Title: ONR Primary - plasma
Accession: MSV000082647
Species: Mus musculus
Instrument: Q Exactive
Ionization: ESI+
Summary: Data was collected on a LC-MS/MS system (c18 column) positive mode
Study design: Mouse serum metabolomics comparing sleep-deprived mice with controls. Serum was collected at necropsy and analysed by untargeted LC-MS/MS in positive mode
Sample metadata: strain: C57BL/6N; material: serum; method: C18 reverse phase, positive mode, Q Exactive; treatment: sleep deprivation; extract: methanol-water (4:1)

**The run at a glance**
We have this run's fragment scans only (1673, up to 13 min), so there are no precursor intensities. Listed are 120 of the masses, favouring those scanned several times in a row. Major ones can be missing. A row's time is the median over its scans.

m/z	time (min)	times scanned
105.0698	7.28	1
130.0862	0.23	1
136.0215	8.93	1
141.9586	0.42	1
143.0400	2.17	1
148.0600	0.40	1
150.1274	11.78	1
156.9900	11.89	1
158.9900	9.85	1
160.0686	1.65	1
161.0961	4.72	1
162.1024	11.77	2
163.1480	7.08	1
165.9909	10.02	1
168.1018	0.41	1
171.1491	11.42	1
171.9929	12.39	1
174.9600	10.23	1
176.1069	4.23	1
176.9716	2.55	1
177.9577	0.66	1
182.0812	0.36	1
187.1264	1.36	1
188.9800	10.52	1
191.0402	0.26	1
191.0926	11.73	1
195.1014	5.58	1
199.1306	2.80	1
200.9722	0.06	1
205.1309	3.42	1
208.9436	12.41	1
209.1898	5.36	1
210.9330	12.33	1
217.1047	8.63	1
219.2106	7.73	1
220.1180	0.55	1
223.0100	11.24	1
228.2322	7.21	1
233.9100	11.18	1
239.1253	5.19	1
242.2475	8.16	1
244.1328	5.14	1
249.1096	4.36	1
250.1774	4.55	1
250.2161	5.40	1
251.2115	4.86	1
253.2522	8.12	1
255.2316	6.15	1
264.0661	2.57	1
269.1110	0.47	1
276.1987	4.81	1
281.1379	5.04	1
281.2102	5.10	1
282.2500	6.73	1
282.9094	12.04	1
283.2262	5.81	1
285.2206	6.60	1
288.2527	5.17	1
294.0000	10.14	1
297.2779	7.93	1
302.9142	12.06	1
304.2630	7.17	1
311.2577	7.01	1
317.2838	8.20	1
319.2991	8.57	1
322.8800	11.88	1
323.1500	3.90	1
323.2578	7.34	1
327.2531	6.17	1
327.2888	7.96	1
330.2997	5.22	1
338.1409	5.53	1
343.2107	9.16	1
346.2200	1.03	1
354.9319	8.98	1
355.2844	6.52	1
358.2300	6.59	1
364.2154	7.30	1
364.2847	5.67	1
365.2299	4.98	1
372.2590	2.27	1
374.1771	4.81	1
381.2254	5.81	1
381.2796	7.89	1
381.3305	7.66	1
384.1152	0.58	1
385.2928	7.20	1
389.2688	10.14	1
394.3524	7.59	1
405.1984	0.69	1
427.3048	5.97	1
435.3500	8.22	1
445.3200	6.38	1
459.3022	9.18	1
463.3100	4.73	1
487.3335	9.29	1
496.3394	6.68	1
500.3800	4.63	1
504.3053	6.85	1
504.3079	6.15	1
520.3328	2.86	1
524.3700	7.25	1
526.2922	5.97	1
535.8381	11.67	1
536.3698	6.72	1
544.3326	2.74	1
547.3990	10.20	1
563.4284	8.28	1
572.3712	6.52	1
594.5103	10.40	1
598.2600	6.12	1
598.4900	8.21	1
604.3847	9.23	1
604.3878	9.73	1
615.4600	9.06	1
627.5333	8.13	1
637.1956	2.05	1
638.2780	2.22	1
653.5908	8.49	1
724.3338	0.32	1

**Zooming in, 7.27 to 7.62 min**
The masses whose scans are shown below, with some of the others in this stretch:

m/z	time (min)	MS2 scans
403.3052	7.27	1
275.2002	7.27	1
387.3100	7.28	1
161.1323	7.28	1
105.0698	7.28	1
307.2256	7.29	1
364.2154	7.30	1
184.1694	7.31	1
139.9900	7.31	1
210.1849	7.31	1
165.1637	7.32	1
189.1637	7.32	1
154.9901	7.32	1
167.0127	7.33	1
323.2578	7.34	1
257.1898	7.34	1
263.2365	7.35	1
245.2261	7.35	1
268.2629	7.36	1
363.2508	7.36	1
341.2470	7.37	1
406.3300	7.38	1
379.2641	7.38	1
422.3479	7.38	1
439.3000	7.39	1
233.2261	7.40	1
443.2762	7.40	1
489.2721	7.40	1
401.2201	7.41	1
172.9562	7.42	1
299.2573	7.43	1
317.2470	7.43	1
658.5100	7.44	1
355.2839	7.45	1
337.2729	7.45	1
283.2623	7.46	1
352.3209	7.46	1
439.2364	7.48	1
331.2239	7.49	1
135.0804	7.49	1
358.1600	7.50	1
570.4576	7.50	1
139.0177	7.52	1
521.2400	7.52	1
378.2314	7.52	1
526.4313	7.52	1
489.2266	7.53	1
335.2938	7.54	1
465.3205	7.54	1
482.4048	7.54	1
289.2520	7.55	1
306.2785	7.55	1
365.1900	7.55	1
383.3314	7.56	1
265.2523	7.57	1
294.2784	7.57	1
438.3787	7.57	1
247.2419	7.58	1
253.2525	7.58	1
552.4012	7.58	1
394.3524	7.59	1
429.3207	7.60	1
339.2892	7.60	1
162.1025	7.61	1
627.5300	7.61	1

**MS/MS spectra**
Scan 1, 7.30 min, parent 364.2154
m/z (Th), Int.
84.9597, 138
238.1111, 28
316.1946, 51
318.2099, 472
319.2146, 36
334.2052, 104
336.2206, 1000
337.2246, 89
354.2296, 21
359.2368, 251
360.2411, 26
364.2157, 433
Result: Candidate ion formulas, none certain: C17H34NO5S+ 0.77. The first would be C17H33NO5S as [M+H]+. Assuming C17H34NO5S+: peaks explained: 336.2206 C16H34NO4S+, 334.2052 C16H32NO4S+, 318.2099 C16H32NO3S+, 316.1946 C16H30NO3S+. Losses from the precursor: CO to 336.2206, CH2O to 334.2052, CH2O2 to 318.2099.

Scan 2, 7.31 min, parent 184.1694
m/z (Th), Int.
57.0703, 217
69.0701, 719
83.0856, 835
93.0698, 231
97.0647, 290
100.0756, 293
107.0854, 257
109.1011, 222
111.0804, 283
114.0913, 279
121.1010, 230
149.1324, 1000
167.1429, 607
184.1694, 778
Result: Ion formula C11H22NO+; adduct and structure open. Confidence 0.99.
Possible structures for C11H23NO2 [M+H-H2O]+ (probability): 3-hydroxyundecanamide, CCCCCCCCC(O)CC(N)=O 0.23; something else 0.77
Fragment ions: 57.0703: C4H9+; 69.0701: C5H9+; 83.0856: C6H11+; 93.0698: C7H9+; 97.0647: C6H9O+ (C5H13N lost); 100.0756: C5H10NO+ (C6H12 lost); 107.0854: C8H11+; 109.1011: C8H13+ (C3H9NO lost); 111.0804: C7H11O+ (C4H11N lost); 114.0913: C6H12NO+ (C5H10 lost); 121.1010: C9H13+; 149.1324: C11H17+ (H2O + NH3 lost); 167.1429: C11H19O+ (NH3 lost); 184.1694: C11H22NO+ (precursor)

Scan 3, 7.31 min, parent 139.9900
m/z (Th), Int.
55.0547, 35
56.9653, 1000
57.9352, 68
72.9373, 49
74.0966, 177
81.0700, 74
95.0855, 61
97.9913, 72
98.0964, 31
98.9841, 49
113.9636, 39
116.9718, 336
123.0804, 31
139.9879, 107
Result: Reads as inorganic or metal-containing ion. Confidence 0.80.

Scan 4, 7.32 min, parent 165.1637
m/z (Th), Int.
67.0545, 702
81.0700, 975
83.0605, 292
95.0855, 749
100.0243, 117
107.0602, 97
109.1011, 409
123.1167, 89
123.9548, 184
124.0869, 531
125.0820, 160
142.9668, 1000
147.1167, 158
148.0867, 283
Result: Ion formula C12H21+; adduct and structure open. Confidence 0.98.
Fragment ions: 67.0545: C5H7+ (C7H14 lost); 81.0700: C6H9+ (C6H12 lost); 95.0855: C7H11+ (C5H10 lost); 109.1011: C8H13+ (C4H8 lost); 123.1167: C9H15+ (C3H6 lost)

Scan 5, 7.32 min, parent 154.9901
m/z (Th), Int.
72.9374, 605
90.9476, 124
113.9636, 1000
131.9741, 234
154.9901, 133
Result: Reads as inorganic or metal-containing ion. Confidence 0.80.

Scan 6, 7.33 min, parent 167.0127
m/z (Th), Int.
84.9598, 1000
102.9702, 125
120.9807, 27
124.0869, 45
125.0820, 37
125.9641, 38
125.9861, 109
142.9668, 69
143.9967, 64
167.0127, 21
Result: Reads as inorganic or metal-containing ion. Confidence 0.80.

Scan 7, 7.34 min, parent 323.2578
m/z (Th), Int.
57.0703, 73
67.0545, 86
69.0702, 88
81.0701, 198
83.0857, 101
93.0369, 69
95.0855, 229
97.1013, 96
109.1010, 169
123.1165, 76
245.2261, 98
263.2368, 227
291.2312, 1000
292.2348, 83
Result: Ion formula C20H35O3+; adduct and structure open. Confidence 1.00.
Fragment ions: 57.0703: C4H9+; 67.0545: C5H7+; 69.0702: C5H9+; 81.0701: C6H9+; 83.0857: C6H11+; 95.0855: C7H11+; 97.1013: C7H13+; 109.1010: C8H13+; 123.1165: C9H15+; 245.2261: C18H29+ (C2H6O3 lost); 263.2368: C18H31O+ (C2H4O2 lost); 291.2312: C19H31O2+ (CH4O lost)

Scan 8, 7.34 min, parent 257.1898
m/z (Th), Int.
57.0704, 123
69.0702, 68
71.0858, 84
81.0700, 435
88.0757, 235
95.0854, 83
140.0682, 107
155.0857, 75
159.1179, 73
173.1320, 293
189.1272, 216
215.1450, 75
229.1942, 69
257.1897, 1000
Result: Ion formula C18H25O+; adduct and structure open. Confidence 0.99.
Fragment ions: 57.0704: C4H9+; 69.0702: C5H9+; 71.0858: C5H11+; 81.0700: C6H9+; 95.0854: C7H11+; 155.0857: C12H11+; 173.1320: C13H17+ (C5H8O lost); 189.1272: C13H17O+ (C5H8 lost); 229.1942: C17H25+ (CO lost); 257.1897: C18H25O+ (precursor)

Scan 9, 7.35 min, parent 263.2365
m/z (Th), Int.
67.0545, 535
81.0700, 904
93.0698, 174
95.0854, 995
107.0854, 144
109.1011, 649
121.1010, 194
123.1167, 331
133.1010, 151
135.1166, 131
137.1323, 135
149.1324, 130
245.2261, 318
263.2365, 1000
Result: Ion formula C18H31O+; adduct and structure open. Confidence 1.00. Class: Fatty Acyls.
Fragment ions: 67.0545: C5H7+; 81.0700: C6H9+; 93.0698: C7H9+; 95.0854: C7H11+; 107.0854: C8H11+; 109.1011: C8H13+; 121.1010: C9H13+; 123.1167: C9H15+; 133.1010: C10H13+; 135.1166: C10H15+; 137.1323: C10H17+; 149.1324: C11H17+; 245.2261: C18H29+ (H2O lost); 263.2365: C18H31O+ (precursor)

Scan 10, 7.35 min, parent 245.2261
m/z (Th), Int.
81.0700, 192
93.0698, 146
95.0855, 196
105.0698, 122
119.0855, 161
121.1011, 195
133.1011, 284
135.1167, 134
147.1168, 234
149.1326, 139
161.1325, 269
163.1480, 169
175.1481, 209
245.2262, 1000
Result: Ion formula C18H29+; adduct and structure open. Confidence 1.00.
Fragment ions: 81.0700: C6H9+; 93.0698: C7H9+; 95.0855: C7H11+; 105.0698: C8H9+; 119.0855: C9H11+; 121.1011: C9H13+; 133.1011: C10H13+; 135.1167: C10H15+; 147.1168: C11H15+ (C7H14 lost); 149.1326: C11H17+ (C7H12 lost); 161.1325: C12H17+ (C6H12 lost); 163.1480: C12H19+ (C6H10 lost); 175.1481: C13H19+ (C5H10 lost); 245.2262: C18H29+ (precursor)

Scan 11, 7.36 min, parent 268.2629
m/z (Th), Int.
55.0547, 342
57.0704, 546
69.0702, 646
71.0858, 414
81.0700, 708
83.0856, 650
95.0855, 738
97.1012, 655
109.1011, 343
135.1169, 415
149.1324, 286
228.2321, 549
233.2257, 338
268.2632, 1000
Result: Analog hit: FA 18:1 amide | [M+H]+ | delta -14.0157 | -CH2. 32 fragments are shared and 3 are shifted. Ion C17H34NO+, neutral C17H33NO. Likely change: one CH2 fewer (demethylated form or lower homolog). The scaffold is a hypothesis.
Fragment ions: 55.0547: C4H7+; 57.0704: C4H9+; 69.0702: C5H9+; 71.0858: C5H11+; 81.0700: C6H9+; 83.0856: C6H11+; 95.0855: C7H11+; 97.1012: C7H13+; 109.1011: C8H13+; 135.1169: C10H15+; 233.2257: C17H29+ (H2O + NH3 lost); 268.2632: C17H34NO+ (precursor)

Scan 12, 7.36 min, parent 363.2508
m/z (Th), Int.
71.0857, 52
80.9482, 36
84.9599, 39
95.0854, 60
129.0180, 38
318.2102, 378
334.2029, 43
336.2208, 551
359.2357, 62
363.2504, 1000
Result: Low-mass fragments fit 95.0854 C7H11+, 71.0857 C5H11+.

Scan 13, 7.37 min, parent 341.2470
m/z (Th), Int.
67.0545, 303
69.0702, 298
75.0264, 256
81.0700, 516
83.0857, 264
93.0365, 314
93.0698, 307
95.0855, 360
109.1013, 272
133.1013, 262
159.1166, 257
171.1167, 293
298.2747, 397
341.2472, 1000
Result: Best ion formula, uncertain: C23H33O2+. Confidence 0.57.
Fragment ions: 67.0545: C5H7+; 69.0702: C5H9+; 81.0700: C6H9+; 83.0857: C6H11+; 93.0698: C7H9+; 95.0855: C7H11+; 109.1013: C8H13+; 133.1013: C10H13+; 159.1166: C12H15+; 171.1167: C13H15+; 341.2472: C23H33O2+ (precursor)

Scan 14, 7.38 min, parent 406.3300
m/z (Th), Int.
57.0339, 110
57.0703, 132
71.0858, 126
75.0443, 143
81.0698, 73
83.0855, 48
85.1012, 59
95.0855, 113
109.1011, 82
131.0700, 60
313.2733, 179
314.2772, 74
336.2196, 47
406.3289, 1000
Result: Candidate ion formulas, none certain: C25H44NO3+ 0.49. Low-mass fragments fit 131.0700 C6H11O3+, 109.1011 C8H13+, 95.0855 C7H11+, 85.1012 C6H13+, 83.0855 C6H11+, 81.0698 C6H9+, 75.0443 C3H7O2+, 71.0858 C5H11+, 57.0703 C4H9+, 57.0339 C3H5O+.

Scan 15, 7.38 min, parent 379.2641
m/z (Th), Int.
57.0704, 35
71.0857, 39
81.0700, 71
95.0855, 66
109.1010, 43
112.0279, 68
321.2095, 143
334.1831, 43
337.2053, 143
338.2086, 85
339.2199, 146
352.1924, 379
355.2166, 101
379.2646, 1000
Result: Low-mass fragments fit 109.1010 C8H13+, 95.0855 C7H11+, 81.0700 C6H9+, 71.0857 C5H11+, 57.0704 C4H9+.

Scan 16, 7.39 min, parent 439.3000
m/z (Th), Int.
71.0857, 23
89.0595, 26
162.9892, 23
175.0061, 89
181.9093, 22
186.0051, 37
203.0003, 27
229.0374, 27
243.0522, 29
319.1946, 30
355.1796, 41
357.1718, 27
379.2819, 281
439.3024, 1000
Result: C23H44NaO6+; most likely C23H44O6 as [M+Na]+. No structure assigned. Confidence 0.95.
Possible structures for C23H44O6 [M+Na]+ (probability): 2-O-[(3r)-3-(acetyloxy)octadecanoyl]-glycerol, CCCCCCCCCCCCCCCC(CC(=O)OC(CO)CO)OC(C)=O 0.11; CC(=O)OC(CCCCCCCCCCCCC(C)C)CC(=O)OC(CO)CO 0.09; something else 0.80
Fragment ions: 71.0857: C5H11+; 379.2819: C21H40NaO4+ (C2H4O2 lost); 439.3024: C23H44NaO6+ (precursor)

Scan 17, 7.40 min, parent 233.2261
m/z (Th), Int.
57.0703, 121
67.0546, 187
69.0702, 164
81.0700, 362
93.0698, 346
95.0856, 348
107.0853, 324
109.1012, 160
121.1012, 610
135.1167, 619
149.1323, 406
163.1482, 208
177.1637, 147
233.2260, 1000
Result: Ion formula C17H29+; adduct and structure open. Confidence 1.00.
Fragment ions: 57.0703: C4H9+; 67.0546: C5H7+; 69.0702: C5H9+; 81.0700: C6H9+; 93.0698: C7H9+; 95.0856: C7H11+; 107.0853: C8H11+; 109.1012: C8H13+; 121.1012: C9H13+; 135.1167: C10H15+ (C7H14 lost); 149.1323: C11H17+ (C6H12 lost); 163.1482: C12H19+ (C5H10 lost); 177.1637: C13H21+ (C4H8 lost); 233.2260: C17H29+ (precursor)

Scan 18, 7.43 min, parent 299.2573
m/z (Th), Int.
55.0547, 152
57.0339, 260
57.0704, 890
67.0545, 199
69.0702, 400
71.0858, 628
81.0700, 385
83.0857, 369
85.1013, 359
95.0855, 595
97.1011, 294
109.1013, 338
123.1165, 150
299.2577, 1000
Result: Ion formula C18H35O3+; adduct and structure open. Confidence 1.00.
Fragment ions: 55.0547: C4H7+; 57.0339: C3H5O+; 57.0704: C4H9+; 67.0545: C5H7+; 69.0702: C5H9+; 71.0858: C5H11+; 81.0700: C6H9+; 83.0857: C6H11+; 85.1013: C6H13+; 95.0855: C7H11+; 97.1011: C7H13+; 109.1013: C8H13+; 123.1165: C9H15+; 299.2577: C18H35O3+ (precursor)

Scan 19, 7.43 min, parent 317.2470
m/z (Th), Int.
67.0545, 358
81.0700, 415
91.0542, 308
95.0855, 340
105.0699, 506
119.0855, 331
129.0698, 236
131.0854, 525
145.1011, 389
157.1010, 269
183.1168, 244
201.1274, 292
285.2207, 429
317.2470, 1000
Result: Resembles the [M+H-H2O]+ spectrum of FA 20:4;O (m/z 303.2319); the precursor differs by +CH2. (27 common, 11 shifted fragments) Ion formula C21H33O2+. Likely change: one more CH2 (methylated form or homolog). Treat the relationship as a lead only.
Fragment ions: 67.0545: C5H7+; 81.0700: C6H9+; 91.0542: C7H7+; 95.0855: C7H11+; 105.0699: C8H9+; 119.0855: C9H11+; 129.0698: C10H9+; 131.0854: C10H11+; 145.1011: C11H13+; 157.1010: C12H13+; 201.1274: C14H17O+; 285.2207: C20H29O+ (CH4O lost); 317.2470: C21H33O2+ (precursor)

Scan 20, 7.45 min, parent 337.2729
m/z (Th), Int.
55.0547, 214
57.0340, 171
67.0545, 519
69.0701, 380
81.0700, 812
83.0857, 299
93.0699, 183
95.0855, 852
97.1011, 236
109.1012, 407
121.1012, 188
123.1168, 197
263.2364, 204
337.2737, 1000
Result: Ion formula C21H37O3+; adduct and structure open. Confidence 1.00.
Fragment ions: 55.0547: C4H7+; 57.0340: C3H5O+; 67.0545: C5H7+; 69.0701: C5H9+; 81.0700: C6H9+; 83.0857: C6H11+; 93.0699: C7H9+; 95.0855: C7H11+; 97.1011: C7H13+; 109.1012: C8H13+; 121.1012: C9H13+; 123.1168: C9H15+; 263.2364: C18H31O+ (C3H6O2 lost); 337.2737: C21H37O3+ (precursor)

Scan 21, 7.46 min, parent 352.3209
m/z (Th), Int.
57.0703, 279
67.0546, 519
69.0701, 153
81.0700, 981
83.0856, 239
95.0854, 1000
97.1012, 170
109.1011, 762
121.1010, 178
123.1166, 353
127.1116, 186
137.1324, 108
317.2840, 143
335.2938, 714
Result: C22H42NO2+; most likely C22H38O2 as [M+NH4]+. No structure assigned. Confidence 0.92. Class: Fatty Acyls.
Fragment ions: 57.0703: C4H9+; 67.0546: C5H7+; 69.0701: C5H9+; 81.0700: C6H9+; 83.0856: C6H11+; 95.0854: C7H11+; 97.1012: C7H13+; 109.1011: C8H13+; 121.1010: C9H13+; 123.1166: C9H15+; 127.1116: C8H15O+; 137.1324: C10H17+; 317.2840: C22H37O+ (H2O + NH3 lost); 335.2938: C22H39O2+ (NH3 lost)

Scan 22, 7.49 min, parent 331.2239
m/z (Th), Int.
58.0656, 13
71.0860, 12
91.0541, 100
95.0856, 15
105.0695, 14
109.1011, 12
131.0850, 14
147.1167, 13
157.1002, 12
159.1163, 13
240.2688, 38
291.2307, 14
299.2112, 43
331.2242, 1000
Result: Ion formula C19H32NaO3+; adduct and structure open. This ion alone may not settle the call. Confidence 0.98.
Fragment ions: 71.0860: C5H11+; 91.0541: C7H7+; 95.0856: C7H11+; 105.0695: C8H9+; 109.1011: C8H13+; 131.0850: C10H11+; 147.1167: C11H15+; 157.1002: C12H13+; 159.1163: C12H15+; 291.2307: C19H31O2+ (HNaO lost); 331.2242: C19H32NaO3+ (precursor)

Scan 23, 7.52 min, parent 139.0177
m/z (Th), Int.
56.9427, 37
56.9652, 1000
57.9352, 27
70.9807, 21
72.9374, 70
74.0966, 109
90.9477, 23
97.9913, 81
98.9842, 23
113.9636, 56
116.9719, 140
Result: Reads as inorganic or metal-containing ion. Confidence 0.80.

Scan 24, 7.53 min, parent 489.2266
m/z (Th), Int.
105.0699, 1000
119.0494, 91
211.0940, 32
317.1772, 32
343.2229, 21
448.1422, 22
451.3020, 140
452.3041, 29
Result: Candidate ion formulas, none certain: C25H38NaO6S+ 0.10. Low-mass fragments fit 105.0699 C8H9+.

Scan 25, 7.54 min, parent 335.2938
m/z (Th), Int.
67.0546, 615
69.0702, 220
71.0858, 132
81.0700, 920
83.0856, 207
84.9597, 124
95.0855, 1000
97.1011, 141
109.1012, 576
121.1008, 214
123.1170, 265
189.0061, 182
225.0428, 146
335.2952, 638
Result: Comes out with scan 21, and together they fit one molecule, C22H38O2, as [M+NH4]+ there and [M+H]+ here. The ion is then C22H39O2+.
Fragment ions: 67.0546: C5H7+; 69.0702: C5H9+; 71.0858: C5H11+; 81.0700: C6H9+; 83.0856: C6H11+; 95.0855: C7H11+; 97.1011: C7H13+; 109.1012: C8H13+; 121.1008: C9H13+; 123.1170: C9H15+; 335.2952: C22H39O2+ (precursor)

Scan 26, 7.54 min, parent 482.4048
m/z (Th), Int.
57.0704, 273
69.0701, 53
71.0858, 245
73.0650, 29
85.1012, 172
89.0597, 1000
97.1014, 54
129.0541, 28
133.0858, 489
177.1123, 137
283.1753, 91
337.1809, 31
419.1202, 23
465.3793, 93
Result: C25H56NO7+; most likely C25H52O7 as [M+NH4]+. No structure assigned. Confidence 0.98. Class: Organooxygen compounds.
Fragment ions: 57.0704: C4H9+; 69.0701: C5H9+; 71.0858: C5H11+; 85.1012: C6H13+; 97.1014: C7H13+; 283.1753: C12H27O7+; 465.3793: C25H53O7+ (NH3 lost)

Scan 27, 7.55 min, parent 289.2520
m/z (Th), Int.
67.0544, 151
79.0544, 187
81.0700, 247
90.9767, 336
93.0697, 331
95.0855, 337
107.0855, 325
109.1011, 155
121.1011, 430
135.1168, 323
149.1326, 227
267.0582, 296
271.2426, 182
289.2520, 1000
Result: Ion formula C20H33O+; adduct and structure open. Confidence 1.00. Class: Prenol lipids.
Fragment ions: 67.0544: C5H7+; 79.0544: C6H7+; 81.0700: C6H9+; 93.0697: C7H9+; 95.0855: C7H11+; 107.0855: C8H11+; 109.1011: C8H13+; 121.1011: C9H13+; 135.1168: C10H15+; 149.1326: C11H17+; 271.2426: C20H31+ (H2O lost); 289.2520: C20H33O+ (precursor)

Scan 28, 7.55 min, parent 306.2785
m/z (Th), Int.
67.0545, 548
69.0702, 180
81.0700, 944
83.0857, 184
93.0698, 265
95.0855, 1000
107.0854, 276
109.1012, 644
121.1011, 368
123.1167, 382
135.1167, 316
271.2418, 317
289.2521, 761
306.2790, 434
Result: Ion formula C20H36NO+; adduct and structure open. Confidence 0.99.
Fragment ions: 67.0545: C5H7+; 69.0702: C5H9+; 81.0700: C6H9+; 83.0857: C6H11+; 93.0698: C7H9+; 95.0855: C7H11+; 107.0854: C8H11+; 109.1012: C8H13+; 121.1011: C9H13+; 123.1167: C9H15+; 135.1167: C10H15+; 271.2418: C20H31+ (H2O + NH3 lost); 289.2521: C20H33O+ (NH3 lost); 306.2790: C20H36NO+ (precursor)

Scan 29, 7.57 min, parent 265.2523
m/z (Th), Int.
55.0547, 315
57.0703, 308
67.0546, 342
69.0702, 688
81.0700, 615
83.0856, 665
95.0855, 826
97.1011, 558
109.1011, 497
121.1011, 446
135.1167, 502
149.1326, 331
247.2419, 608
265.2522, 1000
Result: Ion formula C18H33O+; adduct and structure open. Confidence 1.00. Class: Fatty Acyls.
Fragment ions: 55.0547: C4H7+; 57.0703: C4H9+; 67.0546: C5H7+; 69.0702: C5H9+; 81.0700: C6H9+; 83.0856: C6H11+; 95.0855: C7H11+; 97.1011: C7H13+; 109.1011: C8H13+; 121.1011: C9H13+; 135.1167: C10H15+; 149.1326: C11H17+; 247.2419: C18H31+ (H2O lost); 265.2522: C18H33O+ (precursor)

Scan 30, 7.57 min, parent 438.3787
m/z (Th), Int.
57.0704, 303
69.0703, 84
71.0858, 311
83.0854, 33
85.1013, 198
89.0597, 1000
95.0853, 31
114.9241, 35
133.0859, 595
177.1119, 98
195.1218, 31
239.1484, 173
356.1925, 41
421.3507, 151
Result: C23H52NO6+; most likely C23H48O6 as [M+NH4]+. No structure assigned. Confidence 0.98. Class: Organooxygen compounds.
Fragment ions: 57.0704: C4H9+; 69.0703: C5H9+; 71.0858: C5H11+; 85.1013: C6H13+; 239.1484: C10H23O6+; 421.3507: C23H49O6+ (NH3 lost)

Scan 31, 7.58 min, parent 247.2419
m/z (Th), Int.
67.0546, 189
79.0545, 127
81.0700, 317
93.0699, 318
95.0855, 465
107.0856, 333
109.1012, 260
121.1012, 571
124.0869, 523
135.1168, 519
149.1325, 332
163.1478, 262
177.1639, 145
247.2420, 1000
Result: Ion formula C18H31+; adduct and structure open. Confidence 1.00.
Fragment ions: 67.0546: C5H7+; 79.0545: C6H7+; 81.0700: C6H9+; 93.0699: C7H9+; 95.0855: C7H11+; 107.0856: C8H11+; 109.1012: C8H13+; 121.1012: C9H13+; 135.1168: C10H15+; 149.1325: C11H17+ (C7H14 lost); 163.1478: C12H19+ (C6H12 lost); 177.1639: C13H21+ (C5H10 lost); 247.2420: C18H31+ (precursor)

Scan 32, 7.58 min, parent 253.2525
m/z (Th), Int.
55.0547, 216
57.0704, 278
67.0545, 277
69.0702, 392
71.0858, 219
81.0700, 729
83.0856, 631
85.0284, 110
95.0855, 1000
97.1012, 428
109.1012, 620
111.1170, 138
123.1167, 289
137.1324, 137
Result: Ion formula C17H33O+; adduct and structure open. Confidence 1.00.
Fragment ions: 55.0547: C4H7+; 57.0704: C4H9+; 67.0545: C5H7+; 69.0702: C5H9+; 71.0858: C5H11+; 81.0700: C6H9+; 83.0856: C6H11+; 95.0855: C7H11+; 97.1012: C7H13+; 109.1012: C8H13+; 111.1170: C8H15+; 123.1167: C9H15+; 137.1324: C10H17+

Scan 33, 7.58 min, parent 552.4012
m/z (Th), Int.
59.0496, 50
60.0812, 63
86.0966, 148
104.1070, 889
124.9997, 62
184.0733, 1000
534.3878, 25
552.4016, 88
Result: Fragments are those of a lysophosphatidylcholine. Mass fits LPC 20:0, C28H58NO7P, as [M+H]+.
Fragment ions: 59.0496: C3H7O+; 60.0812: C3H10N+; 86.0966: C5H12N+; 104.1070: C5H14NO+; 124.9997: C2H6O4P+; 184.0733: C5H15NO4P+; 552.4016: C28H59NO7P+ (precursor)

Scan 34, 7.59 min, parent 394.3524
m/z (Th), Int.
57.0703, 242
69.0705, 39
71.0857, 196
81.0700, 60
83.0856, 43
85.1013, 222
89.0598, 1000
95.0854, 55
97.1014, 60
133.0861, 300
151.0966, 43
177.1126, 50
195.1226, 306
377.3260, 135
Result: C21H48NO5+; most likely C21H44O5 as [M+NH4]+. No structure assigned. Confidence 0.97. Class: Organooxygen compounds.
Fragment ions: 57.0703: C4H9+; 71.0857: C5H11+; 81.0700: C6H9+; 83.0856: C6H11+; 85.1013: C6H13+; 95.0854: C7H11+; 97.1014: C7H13+; 151.0966: C6H15O4+; 195.1226: C8H19O5+; 377.3260: C21H45O5+ (NH3 lost)

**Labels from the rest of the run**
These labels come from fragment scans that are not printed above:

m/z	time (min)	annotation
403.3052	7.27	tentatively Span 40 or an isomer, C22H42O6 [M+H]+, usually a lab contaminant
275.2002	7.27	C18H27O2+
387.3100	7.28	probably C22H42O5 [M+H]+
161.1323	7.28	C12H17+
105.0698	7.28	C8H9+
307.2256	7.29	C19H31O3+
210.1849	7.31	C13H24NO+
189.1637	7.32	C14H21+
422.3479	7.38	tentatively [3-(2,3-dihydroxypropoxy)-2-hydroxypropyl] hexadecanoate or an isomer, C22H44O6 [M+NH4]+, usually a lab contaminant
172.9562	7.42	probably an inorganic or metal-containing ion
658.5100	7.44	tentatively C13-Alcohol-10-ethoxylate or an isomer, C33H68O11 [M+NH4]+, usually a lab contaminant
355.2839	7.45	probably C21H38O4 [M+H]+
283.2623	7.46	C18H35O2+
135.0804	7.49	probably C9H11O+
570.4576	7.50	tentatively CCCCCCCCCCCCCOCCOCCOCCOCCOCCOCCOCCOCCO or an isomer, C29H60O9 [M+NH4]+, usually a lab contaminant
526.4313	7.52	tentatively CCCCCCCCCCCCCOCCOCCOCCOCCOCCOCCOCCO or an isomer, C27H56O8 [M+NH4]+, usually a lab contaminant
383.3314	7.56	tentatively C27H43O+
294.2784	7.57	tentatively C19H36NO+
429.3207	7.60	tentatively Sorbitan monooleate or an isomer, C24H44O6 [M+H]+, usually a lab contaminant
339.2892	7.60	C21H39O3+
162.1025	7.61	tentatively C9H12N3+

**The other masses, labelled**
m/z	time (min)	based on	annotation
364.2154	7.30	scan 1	unknown
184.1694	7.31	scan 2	C11H22NO+
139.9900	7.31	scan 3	probably an inorganic or metal-containing ion
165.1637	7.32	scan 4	C12H21+
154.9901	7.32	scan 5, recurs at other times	probably an inorganic or metal-containing ion (perhaps background, or a peak's tail)
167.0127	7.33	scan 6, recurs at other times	probably an inorganic or metal-containing ion (perhaps background, or a peak's tail)
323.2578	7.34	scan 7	C20H35O3+
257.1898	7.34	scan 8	C18H25O+
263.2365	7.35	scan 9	C18H31O+
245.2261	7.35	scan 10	C18H29+
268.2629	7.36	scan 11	probably C17H33NO [M+H]+
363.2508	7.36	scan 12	unknown
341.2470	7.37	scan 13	tentatively C23H33O2+
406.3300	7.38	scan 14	unknown
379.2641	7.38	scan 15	unknown
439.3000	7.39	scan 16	probably C23H44O6 [M+Na]+
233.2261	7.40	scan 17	C17H29+
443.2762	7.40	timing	probably [M+K]+ of the molecule that gives 422.3479 (C22H44O6), usually a lab contaminant
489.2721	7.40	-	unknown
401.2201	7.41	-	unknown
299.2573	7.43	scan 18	C18H35O3+
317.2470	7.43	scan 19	C21H33O2+
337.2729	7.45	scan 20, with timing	probably [M+H-H2O]+ of the molecule that gives 355.2839 (C21H38O4)
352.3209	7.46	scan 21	probably C22H38O2 [M+NH4]+
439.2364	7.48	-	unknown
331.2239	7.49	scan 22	probably C19H32NaO3+
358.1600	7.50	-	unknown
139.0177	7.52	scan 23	probably an inorganic or metal-containing ion
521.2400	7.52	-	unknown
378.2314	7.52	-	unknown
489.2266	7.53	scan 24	unknown
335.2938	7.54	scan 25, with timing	probably [M+H]+ of the molecule that gives 352.3209 (C22H38O2)
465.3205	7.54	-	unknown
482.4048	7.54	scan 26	probably C25H52O7 [M+NH4]+, in a PEG-type series, so probably a contaminant
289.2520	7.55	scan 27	C20H33O+
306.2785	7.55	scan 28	C20H36NO+
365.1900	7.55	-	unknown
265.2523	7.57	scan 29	C18H33O+
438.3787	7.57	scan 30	probably C23H48O6 [M+NH4]+, in a PEG-type series, so probably a contaminant
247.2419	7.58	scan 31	C18H31+
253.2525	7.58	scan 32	C17H33O+
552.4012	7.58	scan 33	LPC 20:0, C28H58NO7P [M+H]+
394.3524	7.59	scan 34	probably C21H44O5 [M+NH4]+, in a PEG-type series, so probably a contaminant
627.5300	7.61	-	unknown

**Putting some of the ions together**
- At 7.38 min, 2 masses probably come from one molecule, tentatively [3-(2,3-dihydroxypropoxy)-2-hydroxypropyl] hexadecanoate or an isomer (C22H44O6), usually a lab contaminant: 422.3479 [M+NH4]+ and 443.2762 [M+K]+.
- At 7.45 min, 2 masses probably come from one molecule, C21H38O4: 355.2839 [M+H]+ and 337.2729 [M+H-H2O]+.
- At 7.46 min, 2 masses probably come from one molecule, C22H38O2: 352.3209 [M+NH4]+ and 335.2938 [M+H]+.